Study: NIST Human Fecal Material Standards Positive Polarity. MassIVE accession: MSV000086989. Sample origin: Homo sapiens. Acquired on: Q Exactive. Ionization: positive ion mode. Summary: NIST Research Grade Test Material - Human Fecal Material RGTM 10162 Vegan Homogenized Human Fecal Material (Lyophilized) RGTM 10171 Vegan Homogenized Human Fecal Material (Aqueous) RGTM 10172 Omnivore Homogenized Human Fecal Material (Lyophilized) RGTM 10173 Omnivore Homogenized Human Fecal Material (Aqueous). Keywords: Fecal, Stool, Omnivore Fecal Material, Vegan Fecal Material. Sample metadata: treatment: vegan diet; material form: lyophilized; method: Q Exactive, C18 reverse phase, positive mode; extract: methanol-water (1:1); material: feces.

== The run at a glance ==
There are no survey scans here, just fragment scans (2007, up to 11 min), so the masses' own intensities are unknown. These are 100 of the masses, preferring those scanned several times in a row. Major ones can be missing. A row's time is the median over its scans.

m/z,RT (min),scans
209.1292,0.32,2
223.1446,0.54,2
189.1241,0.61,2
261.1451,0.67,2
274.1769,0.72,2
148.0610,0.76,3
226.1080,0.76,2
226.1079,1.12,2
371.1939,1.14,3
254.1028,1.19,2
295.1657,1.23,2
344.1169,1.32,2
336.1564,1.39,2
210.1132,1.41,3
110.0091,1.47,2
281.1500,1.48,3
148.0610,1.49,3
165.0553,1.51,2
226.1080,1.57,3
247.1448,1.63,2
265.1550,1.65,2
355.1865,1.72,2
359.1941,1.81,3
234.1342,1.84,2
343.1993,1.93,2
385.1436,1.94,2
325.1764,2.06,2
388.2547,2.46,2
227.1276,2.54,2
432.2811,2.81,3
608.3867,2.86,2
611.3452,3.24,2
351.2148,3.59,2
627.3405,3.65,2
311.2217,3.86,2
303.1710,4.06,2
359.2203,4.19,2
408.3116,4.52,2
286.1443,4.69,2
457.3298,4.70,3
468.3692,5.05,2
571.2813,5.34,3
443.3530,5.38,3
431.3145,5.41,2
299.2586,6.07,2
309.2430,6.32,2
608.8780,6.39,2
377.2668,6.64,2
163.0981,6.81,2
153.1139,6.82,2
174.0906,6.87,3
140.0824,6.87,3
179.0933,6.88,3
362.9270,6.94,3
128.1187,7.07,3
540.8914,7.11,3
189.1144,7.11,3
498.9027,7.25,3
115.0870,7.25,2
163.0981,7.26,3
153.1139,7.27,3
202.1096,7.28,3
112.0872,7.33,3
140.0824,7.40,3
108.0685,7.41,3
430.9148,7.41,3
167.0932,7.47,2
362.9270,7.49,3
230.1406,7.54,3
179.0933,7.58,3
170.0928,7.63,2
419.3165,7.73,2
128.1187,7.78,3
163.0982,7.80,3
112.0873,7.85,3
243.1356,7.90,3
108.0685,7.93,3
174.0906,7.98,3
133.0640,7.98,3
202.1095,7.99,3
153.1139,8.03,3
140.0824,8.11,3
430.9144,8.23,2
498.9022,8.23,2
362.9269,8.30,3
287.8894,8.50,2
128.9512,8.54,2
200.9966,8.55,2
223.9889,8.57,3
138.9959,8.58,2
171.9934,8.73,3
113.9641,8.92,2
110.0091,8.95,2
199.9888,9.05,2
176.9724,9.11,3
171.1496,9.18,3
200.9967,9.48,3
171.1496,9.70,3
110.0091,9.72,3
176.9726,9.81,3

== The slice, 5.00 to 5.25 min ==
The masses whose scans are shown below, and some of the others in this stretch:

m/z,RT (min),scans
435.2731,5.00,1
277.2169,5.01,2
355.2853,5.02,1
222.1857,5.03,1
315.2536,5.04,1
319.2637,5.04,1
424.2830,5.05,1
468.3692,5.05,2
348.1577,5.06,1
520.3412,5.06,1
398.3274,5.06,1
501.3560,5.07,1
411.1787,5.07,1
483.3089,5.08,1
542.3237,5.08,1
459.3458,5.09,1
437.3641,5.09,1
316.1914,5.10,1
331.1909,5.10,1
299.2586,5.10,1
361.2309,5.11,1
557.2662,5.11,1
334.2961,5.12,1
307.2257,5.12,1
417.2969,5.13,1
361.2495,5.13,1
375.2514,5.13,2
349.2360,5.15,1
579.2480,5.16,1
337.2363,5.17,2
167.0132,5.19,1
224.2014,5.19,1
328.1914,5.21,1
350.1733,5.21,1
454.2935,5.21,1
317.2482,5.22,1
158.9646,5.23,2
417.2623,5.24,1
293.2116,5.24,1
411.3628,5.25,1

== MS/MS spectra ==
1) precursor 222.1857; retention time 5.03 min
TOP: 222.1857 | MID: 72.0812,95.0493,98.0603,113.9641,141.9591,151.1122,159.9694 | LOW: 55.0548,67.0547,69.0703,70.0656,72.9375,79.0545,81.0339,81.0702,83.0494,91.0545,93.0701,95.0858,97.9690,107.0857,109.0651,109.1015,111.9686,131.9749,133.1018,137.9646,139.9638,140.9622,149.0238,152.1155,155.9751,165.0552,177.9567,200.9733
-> Best ion formula, uncertain: C14H24NO+.

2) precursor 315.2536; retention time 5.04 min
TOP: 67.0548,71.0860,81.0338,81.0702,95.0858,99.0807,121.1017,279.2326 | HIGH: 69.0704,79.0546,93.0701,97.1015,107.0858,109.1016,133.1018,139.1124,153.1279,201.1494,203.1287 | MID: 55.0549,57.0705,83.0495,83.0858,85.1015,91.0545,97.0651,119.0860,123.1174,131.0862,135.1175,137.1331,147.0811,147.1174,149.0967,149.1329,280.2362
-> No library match. No confident formula. Losses from the precursor: 2 H2O to 279.2326. Fragments with one fitting formula: 153.1279 C10H17O+, 139.1124 C9H15O+, 137.1331 C10H17+, 123.1174 C9H15+, 109.1016 C8H13+, 107.0858 C8H11+, 99.0807 C6H11O+, 97.1015 C7H13+, 97.0651 C6H9O+, 95.0858 C7H11+, 93.0701 C7H9+, 91.0545 C7H7+, 85.1015 C6H13+, 83.0858 C6H11+, 83.0495 C5H7O+, 81.0702 C6H9+, 81.0338 C5H5O+, 79.0546 C6H7+, 71.0860 C5H11+, 69.0704 C5H9+, 67.0548 C5H7+, 57.0705 C4H9+, 55.0549 C4H7+. Possible markers: 91.0545 (benzyl or tropylium).

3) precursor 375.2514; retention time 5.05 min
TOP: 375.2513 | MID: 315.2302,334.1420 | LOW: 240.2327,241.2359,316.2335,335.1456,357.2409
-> Likely formula C21H36O4 ([M+Na]+, ion C21H36NaO4+).

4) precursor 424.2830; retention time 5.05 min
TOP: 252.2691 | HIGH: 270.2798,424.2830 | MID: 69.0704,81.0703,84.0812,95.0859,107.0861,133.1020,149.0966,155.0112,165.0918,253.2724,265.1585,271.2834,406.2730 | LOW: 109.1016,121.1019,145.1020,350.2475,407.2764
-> Likely formula C20H42NO6P ([M+H]+, ion C20H43NO6P+). Class: Glycerophospholipids.
Peaks: 424.2830: C20H43NO6P+ precursor; 406.2730: C20H41NO5P+ (loss of H2O); 350.2475: C17H37NO4P+ (loss of C3H6O2); 270.2798: C17H36NO+ (loss of C3H7O5P); 252.2691: C17H34N+ (loss of C3H9O6P); 165.0918: C10H13O2+; 155.0112: C3H8O5P+; 149.0966: C10H13O+; 145.1020: C11H13+; 133.1020: C10H13+; 121.1019: C9H13+; 109.1016: C8H13+; 107.0861: C8H11+; 95.0859: C7H11+; 84.0812: C5H10N+; 81.0703: C6H9+; 69.0704: C5H9+

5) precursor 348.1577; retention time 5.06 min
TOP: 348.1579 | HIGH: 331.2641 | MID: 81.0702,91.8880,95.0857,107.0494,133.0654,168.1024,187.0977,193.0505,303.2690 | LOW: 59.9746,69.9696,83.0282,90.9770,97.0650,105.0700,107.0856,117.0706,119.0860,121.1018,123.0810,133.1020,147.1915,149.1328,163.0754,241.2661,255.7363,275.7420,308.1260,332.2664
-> Ion formula C20H23NNaO3+; adduct and structure open. Class: Benzodioxoles. Another ion of the same compound would help confirm this.
Peaks: 348.1579: C20H23NNaO3+ precursor; 308.1260: C17H19NNaO3+ (loss of C3H4); 193.0505: C11H8NNaO+•; 187.0977: C10H14NNaO+•; 168.1024: C9H14NO2+ (loss of C11H9NaO); 163.0754: C10H11O2+ (loss of C10H12NNaO); 149.1328: C11H17+ (loss of C9H6NNaO3); 133.1020: C10H13+; 133.0654: C9H9O+; 123.0810: C8H11O+; 121.1018: C9H13+; 119.0860: C9H11+; 117.0706: C9H9+; 107.0856: C8H11+; 107.0494: C7H7O+; 105.0700: C8H9+; 97.0650: C6H9O+; 95.0857: C7H11+; 81.0702: C6H9+

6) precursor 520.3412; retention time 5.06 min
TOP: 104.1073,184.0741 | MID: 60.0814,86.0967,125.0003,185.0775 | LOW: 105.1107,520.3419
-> Fragments are those of a lysophosphatidylcholine. Mass fits LPC 18:2, C26H50NO7P, as [M+H]+. The chain is known only by its carbons and double bonds.
Peaks: 520.3419: C26H51NO7P+ precursor; 184.0741: C5H15NO4P+; 125.0003: C2H6O4P+; 104.1073: C5H14NO+; 86.0967: C5H12N+; 60.0814: C3H10N+

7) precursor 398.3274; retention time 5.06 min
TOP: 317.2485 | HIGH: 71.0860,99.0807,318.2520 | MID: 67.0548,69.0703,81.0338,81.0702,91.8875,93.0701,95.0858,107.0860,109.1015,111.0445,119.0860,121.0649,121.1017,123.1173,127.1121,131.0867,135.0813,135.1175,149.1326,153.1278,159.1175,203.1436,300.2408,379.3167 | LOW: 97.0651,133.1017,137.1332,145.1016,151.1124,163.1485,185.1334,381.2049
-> Likely formula C23H40O4 ([M+NH4]+, ion C23H44NO4+).
Peaks: 317.2485: C21H33O2+; 203.1436: C14H19O+; 185.1334: C14H17+; 163.1485: C12H19+; 159.1175: C12H15+; 153.1278: C10H17O+; 151.1124: C10H15O+; 149.1326: C11H17+; 145.1016: C11H13+; 137.1332: C10H17+; 135.1175: C10H15+; 135.0813: C9H11O+; 133.1017: C10H13+; 131.0867: C10H11+; 127.1121: C8H15O+; 123.1173: C9H15+; 121.1017: C9H13+; 121.0649: C8H9O+; 119.0860: C9H11+; 111.0445: C6H7O2+; 109.1015: C8H13+; 107.0860: C8H11+; 99.0807: C6H11O+; 97.0651: C6H9O+; 95.0858: C7H11+; 93.0701: C7H9+; 81.0702: C6H9+; 81.0338: C5H5O+; 71.0860: C5H11+; 69.0703: C5H9+; 67.0548: C5H7+

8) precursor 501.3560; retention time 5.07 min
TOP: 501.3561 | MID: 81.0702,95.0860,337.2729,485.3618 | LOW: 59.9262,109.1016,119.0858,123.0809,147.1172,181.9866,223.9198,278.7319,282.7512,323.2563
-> Best ion formula, uncertain: C29H50NaO5+.
Peaks: 501.3561: C29H50NaO5+ precursor; 337.2729: C19H38NaO3+ (loss of C10H12O2); 323.2563: C18H36NaO3+ (loss of C11H14O2); 147.1172: C11H15+; 123.0809: C8H11O+; 119.0858: C9H11+; 109.1016: C8H13+; 95.0860: C7H11+; 81.0702: C6H9+

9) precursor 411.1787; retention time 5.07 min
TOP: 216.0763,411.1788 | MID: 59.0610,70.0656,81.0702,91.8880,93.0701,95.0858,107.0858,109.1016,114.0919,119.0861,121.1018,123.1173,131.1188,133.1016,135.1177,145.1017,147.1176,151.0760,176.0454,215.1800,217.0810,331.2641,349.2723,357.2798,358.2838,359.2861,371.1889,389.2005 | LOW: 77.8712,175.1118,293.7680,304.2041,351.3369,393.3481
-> Likely formula C22H28O6 ([M+Na]+, ion C22H28NaO6+).
Peaks: 411.1788: C22H28NaO6+ precursor; 216.0763: C11H13NaO3+•; 215.1800: C16H23+ (loss of C6H5NaO6); 175.1118: C12H15O+; 151.0760: C9H11O2+; 147.1176: C11H15+; 145.1017: C11H13+; 135.1177: C10H15+; 133.1016: C10H13+; 123.1173: C9H15+; 121.1018: C9H13+; 119.0861: C9H11+; 109.1016: C8H13+; 107.0858: C8H11+; 95.0858: C7H11+; 93.0701: C7H9+; 81.0702: C6H9+
Chance of each structure for C22H28O6 [M+Na]+: C=CCc1cc(OC)c(OC(C)C(O)c2ccc(OC)c(OC)c2)c(OC)c1 (20%); C=CCc1cc(OC)c(OC(C)C(OC)c2ccc(O)c(OC)c2)c(OC)c1 (10%); not listed (70%)

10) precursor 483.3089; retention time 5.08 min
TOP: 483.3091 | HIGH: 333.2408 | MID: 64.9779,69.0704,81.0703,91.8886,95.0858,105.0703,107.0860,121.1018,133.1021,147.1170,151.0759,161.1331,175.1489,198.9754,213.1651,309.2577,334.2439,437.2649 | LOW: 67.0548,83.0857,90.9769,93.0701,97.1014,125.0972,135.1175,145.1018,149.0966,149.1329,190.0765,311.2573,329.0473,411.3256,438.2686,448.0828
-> Best ion formula, uncertain: C28H44NaO5+. Another ion of the same compound would help confirm this.
Peaks: 483.3091: C28H44NaO5+ precursor; 411.3256: C26H44NaO2+ (loss of C2O3); 333.2408: C19H34NaO3+ (loss of C9H10O2); 311.2573: C17H36NaO3+ (loss of C11H8O2); 213.1651: C16H21+; 175.1489: C13H19+; 161.1331: C12H17+; 151.0759: C9H11O2+; 149.1329: C11H17+; 149.0966: C10H13O+; 147.1170: C11H15+; 145.1018: C11H13+; 135.1175: C10H15+; 133.1021: C10H13+; 125.0972: C8H13O+; 121.1018: C9H13+; 107.0860: C8H11+; 105.0703: C8H9+; 97.1014: C7H13+; 95.0858: C7H11+; 93.0701: C7H9+; 83.0857: C6H11+; 81.0703: C6H9+; 69.0704: C5H9+; 67.0548: C5H7+

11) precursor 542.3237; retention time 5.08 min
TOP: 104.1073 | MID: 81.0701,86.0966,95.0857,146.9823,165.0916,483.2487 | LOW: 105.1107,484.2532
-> Elutes with scan 6, and the two masses fit one molecule, C26H50NO7P, as [M+H]+ there and [M+Na]+ here. That would make the ion C26H50NNaO7P+.
Peaks: 483.2487: C23H41NaO7P+ (loss of C3H9N); 165.0916: C10H13O2+; 146.9823: C2H5NaO4P+; 104.1073: C5H14NO+; 95.0857: C7H11+; 86.0966: C5H12N+; 81.0701: C6H9+

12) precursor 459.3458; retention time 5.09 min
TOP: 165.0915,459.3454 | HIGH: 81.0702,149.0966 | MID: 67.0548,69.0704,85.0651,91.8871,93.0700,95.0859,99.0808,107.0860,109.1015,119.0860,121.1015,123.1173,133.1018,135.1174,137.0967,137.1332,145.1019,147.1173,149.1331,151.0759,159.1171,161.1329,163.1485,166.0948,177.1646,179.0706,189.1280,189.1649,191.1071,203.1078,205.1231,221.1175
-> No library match. Candidate ion formulas, none certain: C27H48NaO4+ 0.13. Fragments with one fitting formula: 165.0915 C10H13O2+, 163.1485 C12H19+, 161.1329 C12H17+, 159.1171 C12H15+, 151.0759 C9H11O2+, 149.1331 C11H17+, 149.0966 C10H13O+, 147.1173 C11H15+, 145.1019 C11H13+, 137.1332 C10H17+, 137.0967 C9H13O+, 135.1174 C10H15+, 133.1018 C10H13+, 123.1173 C9H15+, 121.1015 C9H13+, 119.0860 C9H11+, 109.1015 C8H13+, 107.0860 C8H11+, 99.0808 C6H11O+, 95.0859 C7H11+, 93.0700 C7H9+, 85.0651 C5H9O+, 81.0702 C6H9+, 69.0704 C5H9+, 67.0548 C5H7+.

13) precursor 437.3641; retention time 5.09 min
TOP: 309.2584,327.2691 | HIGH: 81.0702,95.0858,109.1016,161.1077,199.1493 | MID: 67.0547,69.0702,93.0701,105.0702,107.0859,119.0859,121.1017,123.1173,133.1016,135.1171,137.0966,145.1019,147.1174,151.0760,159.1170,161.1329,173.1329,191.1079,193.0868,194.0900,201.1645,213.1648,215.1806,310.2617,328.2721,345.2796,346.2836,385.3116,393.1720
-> Likely formula C27H48O4 ([M+H]+, ion C27H49O4+). Class: Steroids and steroid derivatives.
Peaks: 385.3116: C26H41O2+; 215.1806: C16H23+; 213.1648: C16H21+; 201.1645: C15H21+; 199.1493: C15H19+; 193.0868: C11H13O3+; 191.1079: C12H15O2+; 173.1329: C13H17+; 161.1329: C12H17+; 159.1170: C12H15+; 151.0760: C9H11O2+; 147.1174: C11H15+; 145.1019: C11H13+; 137.0966: C9H13O+; 135.1171: C10H15+; 133.1016: C10H13+; 123.1173: C9H15+; 121.1017: C9H13+; 119.0859: C9H11+; 109.1016: C8H13+; 107.0859: C8H11+; 105.0702: C8H9+; 95.0858: C7H11+; 93.0701: C7H9+; 81.0702: C6H9+; 69.0702: C5H9+; 67.0547: C5H7+

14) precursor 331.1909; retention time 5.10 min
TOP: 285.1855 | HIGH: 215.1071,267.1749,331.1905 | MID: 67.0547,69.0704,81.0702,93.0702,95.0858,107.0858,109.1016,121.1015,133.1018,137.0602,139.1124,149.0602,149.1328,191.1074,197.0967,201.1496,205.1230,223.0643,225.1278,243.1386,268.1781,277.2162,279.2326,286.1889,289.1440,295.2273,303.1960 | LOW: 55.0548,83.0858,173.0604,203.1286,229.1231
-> Tentatively Carnosol, CC(C)c1cc2c(c(O)c1O)C13CCCC(C)(C)C1CC2OC3=O or a related isomer (C20H26O4, [M+H]+).
Peaks: 331.1905: C20H27O4+ precursor; 303.1960: C19H27O3+ (loss of CO); 289.1440: C17H21O4+ (loss of C3H6); 285.1855: C19H25O2+ (loss of CH2O2); 267.1749: C19H23O+ (loss of CH2O2 + H2O); 243.1386: C16H19O2+ (loss of C4H8O2); 229.1231: C15H17O2+ (loss of C5H10O2); 225.1278: C16H17O+ (loss of C4H10O3); 215.1071: C14H15O2+ (loss of C6H12O2); 205.1230: C13H17O2+ (loss of C7H10O2); 203.1286: C10H19O4+ (loss of C10H8); 201.1496: C11H21O3+ (loss of C9H6O); 197.0967: C14H13O+ (loss of C6H14O3); 191.1074: C12H15O2+ (loss of C8H12O2); 173.0604: C11H9O2+ (loss of C9H18O2); 149.1328: C11H17+ (loss of C9H10O4); 149.0602: C9H9O2+ (loss of C11H18O2); 139.1124: C9H15O+ (loss of C11H12O3); 137.0602: C8H9O2+ (loss of C12H18O2); 133.1018: C10H13+ (loss of C10H14O4); 121.1015: C9H13+; 109.1016: C8H13+; 107.0858: C8H11+; 95.0858: C7H11+; 93.0702: C7H9+; 83.0858: C6H11+; 81.0702: C6H9+; 69.0704: C5H9+; 67.0547: C5H7+; 55.0548: C4H7+
Chance of each structure for C20H26O4 [M+H]+: Carnosol, CC(C)c1cc2c(c(O)c1O)C13CCCC(C)(C)C1CC2OC3=O (35%); CC(C)c1cc(O)c2c(c1O)C1CC3C(C)(C)CCCC23C(=O)O1 (15%); CC(C)c1cc2c(c(O)c1O)C1(C(=O)O)CCCC3(C)CC31CC2 (6%); CC(C)c1cc2c(c(O)c1O)C1C3CCC(C)(C)C1CC2OC3=O (5%); CC(C)C1=CC(=O)C2=C(CCC3C(C)(C)CCCC23C(=O)O)C1=O (3%); not listed (36%)

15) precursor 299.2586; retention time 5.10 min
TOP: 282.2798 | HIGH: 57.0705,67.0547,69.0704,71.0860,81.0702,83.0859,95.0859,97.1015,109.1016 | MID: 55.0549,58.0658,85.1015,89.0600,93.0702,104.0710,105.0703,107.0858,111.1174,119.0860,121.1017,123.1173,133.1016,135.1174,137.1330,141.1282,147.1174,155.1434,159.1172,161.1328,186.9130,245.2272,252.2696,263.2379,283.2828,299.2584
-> Ion formula C18H35O3+; adduct and structure open. Class: Fatty Acyls.
Peaks: 299.2584: C18H35O3+ precursor; 263.2379: C18H31O+ (loss of 2 H2O); 245.2272: C18H29+ (loss of 3 H2O); 161.1328: C12H17+; 159.1172: C12H15+; 155.1434: C10H19O+ (loss of C8H16O2); 147.1174: C11H15+; 141.1282: C9H17O+ (loss of C9H18O2); 137.1330: C10H17+ (loss of C8H18O3); 135.1174: C10H15+; 133.1016: C10H13+; 123.1173: C9H15+ (loss of C9H20O3); 121.1017: C9H13+; 119.0860: C9H11+; 111.1174: C8H15+ (loss of C10H20O3); 109.1016: C8H13+ (loss of C10H22O3); 107.0858: C8H11+; 105.0703: C8H9+; 97.1015: C7H13+; 95.0859: C7H11+; 93.0702: C7H9+; 85.1015: C6H13+; 83.0859: C6H11+; 81.0702: C6H9+; 71.0860: C5H11+; 69.0704: C5H9+; 67.0547: C5H7+; 57.0705: C4H9+; 55.0549: C4H7+

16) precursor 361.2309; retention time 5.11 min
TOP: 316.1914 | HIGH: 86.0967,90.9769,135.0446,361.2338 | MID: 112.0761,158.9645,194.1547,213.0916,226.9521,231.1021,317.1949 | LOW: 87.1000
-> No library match. No confident formula. Fragments with one fitting formula: 112.0761 C6H10NO+, 86.0967 C5H12N+. Possible markers: 86.0967 (leucine or isoleucine immonium).

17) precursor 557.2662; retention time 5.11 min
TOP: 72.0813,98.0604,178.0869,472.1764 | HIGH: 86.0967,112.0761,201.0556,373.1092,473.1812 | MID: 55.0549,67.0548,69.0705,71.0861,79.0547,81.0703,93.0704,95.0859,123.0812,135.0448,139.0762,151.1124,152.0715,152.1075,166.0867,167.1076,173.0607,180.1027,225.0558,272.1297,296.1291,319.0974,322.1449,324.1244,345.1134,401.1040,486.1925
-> Likely formula C33H36N2O6 ([M+H]+, ion C33H37N2O6+). Class: Benzodioxoles.
Peaks: 486.1925: C29H28NO6+ (loss of C4H9N); 472.1764: C28H26NO6+ (loss of C5H11N); 401.1040: C24H17O6+ (loss of C9H20N2); 373.1092: C23H17O5+ (loss of C10H20N2O); 345.1134: C22H17O4+; 324.1244: C19H18NO4+; 322.1449: C20H20NO3+; 319.0974: C20H15O4+; 296.1291: C18H18NO3+; 272.1297: C16H18NO3+; 225.0558: C14H9O3+; 201.0556: C12H9O3+; 180.1027: C10H14NO2+; 178.0869: C10H12NO2+; 173.0607: C11H9O2+; 167.1076: C10H15O2+; 166.0867: C9H12NO2+; 152.1075: C9H14NO+; 152.0715: C8H10NO2+; 151.1124: C10H15O+; 139.0762: C8H11O2+; 135.0448: C8H7O2+; 123.0812: C8H11O+; 112.0761: C6H10NO+; 98.0604: C5H8NO+; 95.0859: C7H11+; 93.0704: C7H9+; 86.0967: C5H12N+; 81.0703: C6H9+; 79.0547: C6H7+; 72.0813: C4H10N+; 71.0861: C5H11+; 69.0705: C5H9+; 67.0548: C5H7+; 55.0549: C4H7+

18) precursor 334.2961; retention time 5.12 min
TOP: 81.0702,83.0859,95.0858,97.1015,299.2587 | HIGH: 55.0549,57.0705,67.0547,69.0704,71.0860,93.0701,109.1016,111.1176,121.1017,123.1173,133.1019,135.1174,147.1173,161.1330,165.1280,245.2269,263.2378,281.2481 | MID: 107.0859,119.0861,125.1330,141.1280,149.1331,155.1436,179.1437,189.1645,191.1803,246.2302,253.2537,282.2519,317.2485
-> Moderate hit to 9,10-Dihydroxystearic acid, C(O)(CCCCCCCC)C(O)CCCCCCCC(=O)O; C18H36O4 as [M+NH4]+. The formula is firmer than the structure. Branching and double-bond position are not determined by this spectrum. Compound class: Fatty Acyls.
Peaks: 299.2587: C18H35O3+ (loss of H2O + NH3); 281.2481: C18H33O2+ (loss of 2 H2O + NH3); 263.2378: C18H31O+; 245.2269: C18H29+; 109.1016: C8H13+; 97.1015: C7H13+; 95.0858: C7H11+; 83.0859: C6H11+; 81.0702: C6H9+; 71.0860: C5H11+; 69.0704: C5H9+; 67.0547: C5H7+; 57.0705: C4H9+; 55.0549: C4H7+

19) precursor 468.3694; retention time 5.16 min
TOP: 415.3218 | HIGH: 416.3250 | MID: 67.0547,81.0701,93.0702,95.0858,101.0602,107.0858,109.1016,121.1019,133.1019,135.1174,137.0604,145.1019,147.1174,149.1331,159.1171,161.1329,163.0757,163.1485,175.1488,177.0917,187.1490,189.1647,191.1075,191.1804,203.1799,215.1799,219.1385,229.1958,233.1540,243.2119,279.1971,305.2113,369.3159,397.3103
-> Likely formula C27H46O5 ([M+NH4]+, ion C27H50NO5+). Class: Steroids and steroid derivatives.
Peaks: 415.3218: C27H43O3+ (loss of 2 H2O + NH3); 397.3103: C27H41O2+; 369.3159: C26H41O+; 279.1971: C17H27O3+ (loss of C10H23NO2); 243.2119: C18H27+; 233.1540: C15H21O2+; 229.1958: C17H25+; 219.1385: C14H19O2+; 215.1799: C16H23+; 203.1799: C15H23+; 191.1804: C14H23+; 191.1075: C12H15O2+; 189.1647: C14H21+; 187.1490: C14H19+; 177.0917: C11H13O2+; 175.1488: C13H19+; 163.1485: C12H19+; 163.0757: C10H11O2+; 161.1329: C12H17+; 159.1171: C12H15+; 149.1331: C11H17+; 147.1174: C11H15+; 145.1019: C11H13+; 137.0604: C8H9O2+; 135.1174: C10H15+; 133.1019: C10H13+; 121.1019: C9H13+; 109.1016: C8H13+; 107.0858: C8H11+; 101.0602: C5H9O2+; 95.0858: C7H11+; 93.0702: C7H9+; 81.0701: C6H9+; 67.0547: C5H7+

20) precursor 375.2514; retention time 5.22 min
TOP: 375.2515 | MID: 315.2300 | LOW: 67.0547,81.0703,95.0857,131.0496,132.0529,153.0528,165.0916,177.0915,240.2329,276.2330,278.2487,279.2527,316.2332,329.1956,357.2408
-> Likely formula C21H36O4 ([M+Na]+, ion C21H36NaO4+).
Peaks: 375.2515: C21H36NaO4+ precursor; 357.2408: C21H34NaO3+ (loss of H2O); 315.2300: C19H32NaO2+ (loss of C2H4O2); 177.0915: C11H13O2+; 165.0916: C10H13O2+; 153.0528: C6H10NaO3+; 131.0496: C9H7O+; 95.0857: C7H11+; 81.0703: C6H9+; 67.0547: C5H7+

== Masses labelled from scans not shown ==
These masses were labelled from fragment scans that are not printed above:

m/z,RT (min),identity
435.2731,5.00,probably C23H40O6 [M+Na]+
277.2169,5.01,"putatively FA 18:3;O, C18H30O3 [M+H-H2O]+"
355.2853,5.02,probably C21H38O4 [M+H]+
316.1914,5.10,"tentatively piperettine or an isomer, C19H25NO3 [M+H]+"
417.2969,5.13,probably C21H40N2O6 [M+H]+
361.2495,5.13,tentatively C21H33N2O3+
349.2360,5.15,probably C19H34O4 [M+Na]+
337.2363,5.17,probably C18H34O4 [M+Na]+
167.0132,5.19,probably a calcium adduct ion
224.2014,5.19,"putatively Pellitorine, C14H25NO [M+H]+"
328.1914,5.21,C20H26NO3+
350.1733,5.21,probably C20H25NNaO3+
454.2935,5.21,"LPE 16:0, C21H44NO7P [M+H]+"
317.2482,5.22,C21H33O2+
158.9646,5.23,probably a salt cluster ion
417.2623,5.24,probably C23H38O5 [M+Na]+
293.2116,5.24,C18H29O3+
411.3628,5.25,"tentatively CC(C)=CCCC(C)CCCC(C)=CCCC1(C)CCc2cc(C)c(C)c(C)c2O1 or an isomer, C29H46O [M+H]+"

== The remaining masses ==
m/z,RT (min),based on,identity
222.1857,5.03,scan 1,tentatively C14H24NO+
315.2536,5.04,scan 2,no label
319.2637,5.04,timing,probably [M+H-2H2O]+ of the molecule that gives 355.2853 (C21H38O4)
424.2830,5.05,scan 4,probably C20H42NO6P [M+H]+
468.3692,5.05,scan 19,probably C27H46O5 [M+NH4]+
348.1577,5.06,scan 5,probably C20H23NNaO3+
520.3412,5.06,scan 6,"LPC 18:2, C26H50NO7P [M+H]+"
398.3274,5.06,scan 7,probably C23H40O4 [M+NH4]+
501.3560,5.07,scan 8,tentatively C29H50NaO5+
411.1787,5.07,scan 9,probably C22H28O6 [M+Na]+
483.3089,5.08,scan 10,tentatively C28H44NaO5+
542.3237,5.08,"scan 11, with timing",probably [M+Na]+ of the molecule that gives 520.3412 (LPC 18:2)
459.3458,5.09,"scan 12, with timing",probably [M+Na]+ of the molecule that gives 437.3641 (C27H48O4)
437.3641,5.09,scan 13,probably C27H48O4 [M+H]+
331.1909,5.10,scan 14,"tentatively Carnosol or an isomer, C20H26O4 [M+H]+"
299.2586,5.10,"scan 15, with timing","probably [M+H-H2O]+ of the molecule that gives 334.2961 (tentatively 9,10-Dihydroxystearic acid or an isomer)"
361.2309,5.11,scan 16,no label
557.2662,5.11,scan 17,probably C33H36N2O6 [M+H]+
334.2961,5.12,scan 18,"tentatively 9,10-Dihydroxystearic acid or an isomer, C18H36O4 [M+NH4]+"
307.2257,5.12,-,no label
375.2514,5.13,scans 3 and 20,probably C21H36O4 [M+Na]+
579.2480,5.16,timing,probably [M+Na]+ of the molecule that gives 557.2662 (C33H36N2O6)

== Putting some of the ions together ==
- At 5.02 min, 2 masses probably come from one molecule, C21H38O4: 355.2853 [M+H]+ and 319.2637 [M+H-2H2O]+.
- At 5.06 min, 2 masses probably come from one molecule, LPC 18:2 (C26H50NO7P): 520.3412 [M+H]+ and 542.3237 [M+Na]+.
- At 5.09 min, 2 masses probably come from one molecule, C27H48O4: 437.3641 [M+H]+ and 459.3458 [M+Na]+.
- At 5.11 min, 2 masses probably come from one molecule, C33H36N2O6: 557.2662 [M+H]+ and 579.2480 [M+Na]+.
- At 5.12 min, 2 masses probably come from one molecule, tentatively 9,10-Dihydroxystearic acid or an isomer (C18H36O4): 334.2961 [M+NH4]+ and 299.2586 [M+H-H2O]+.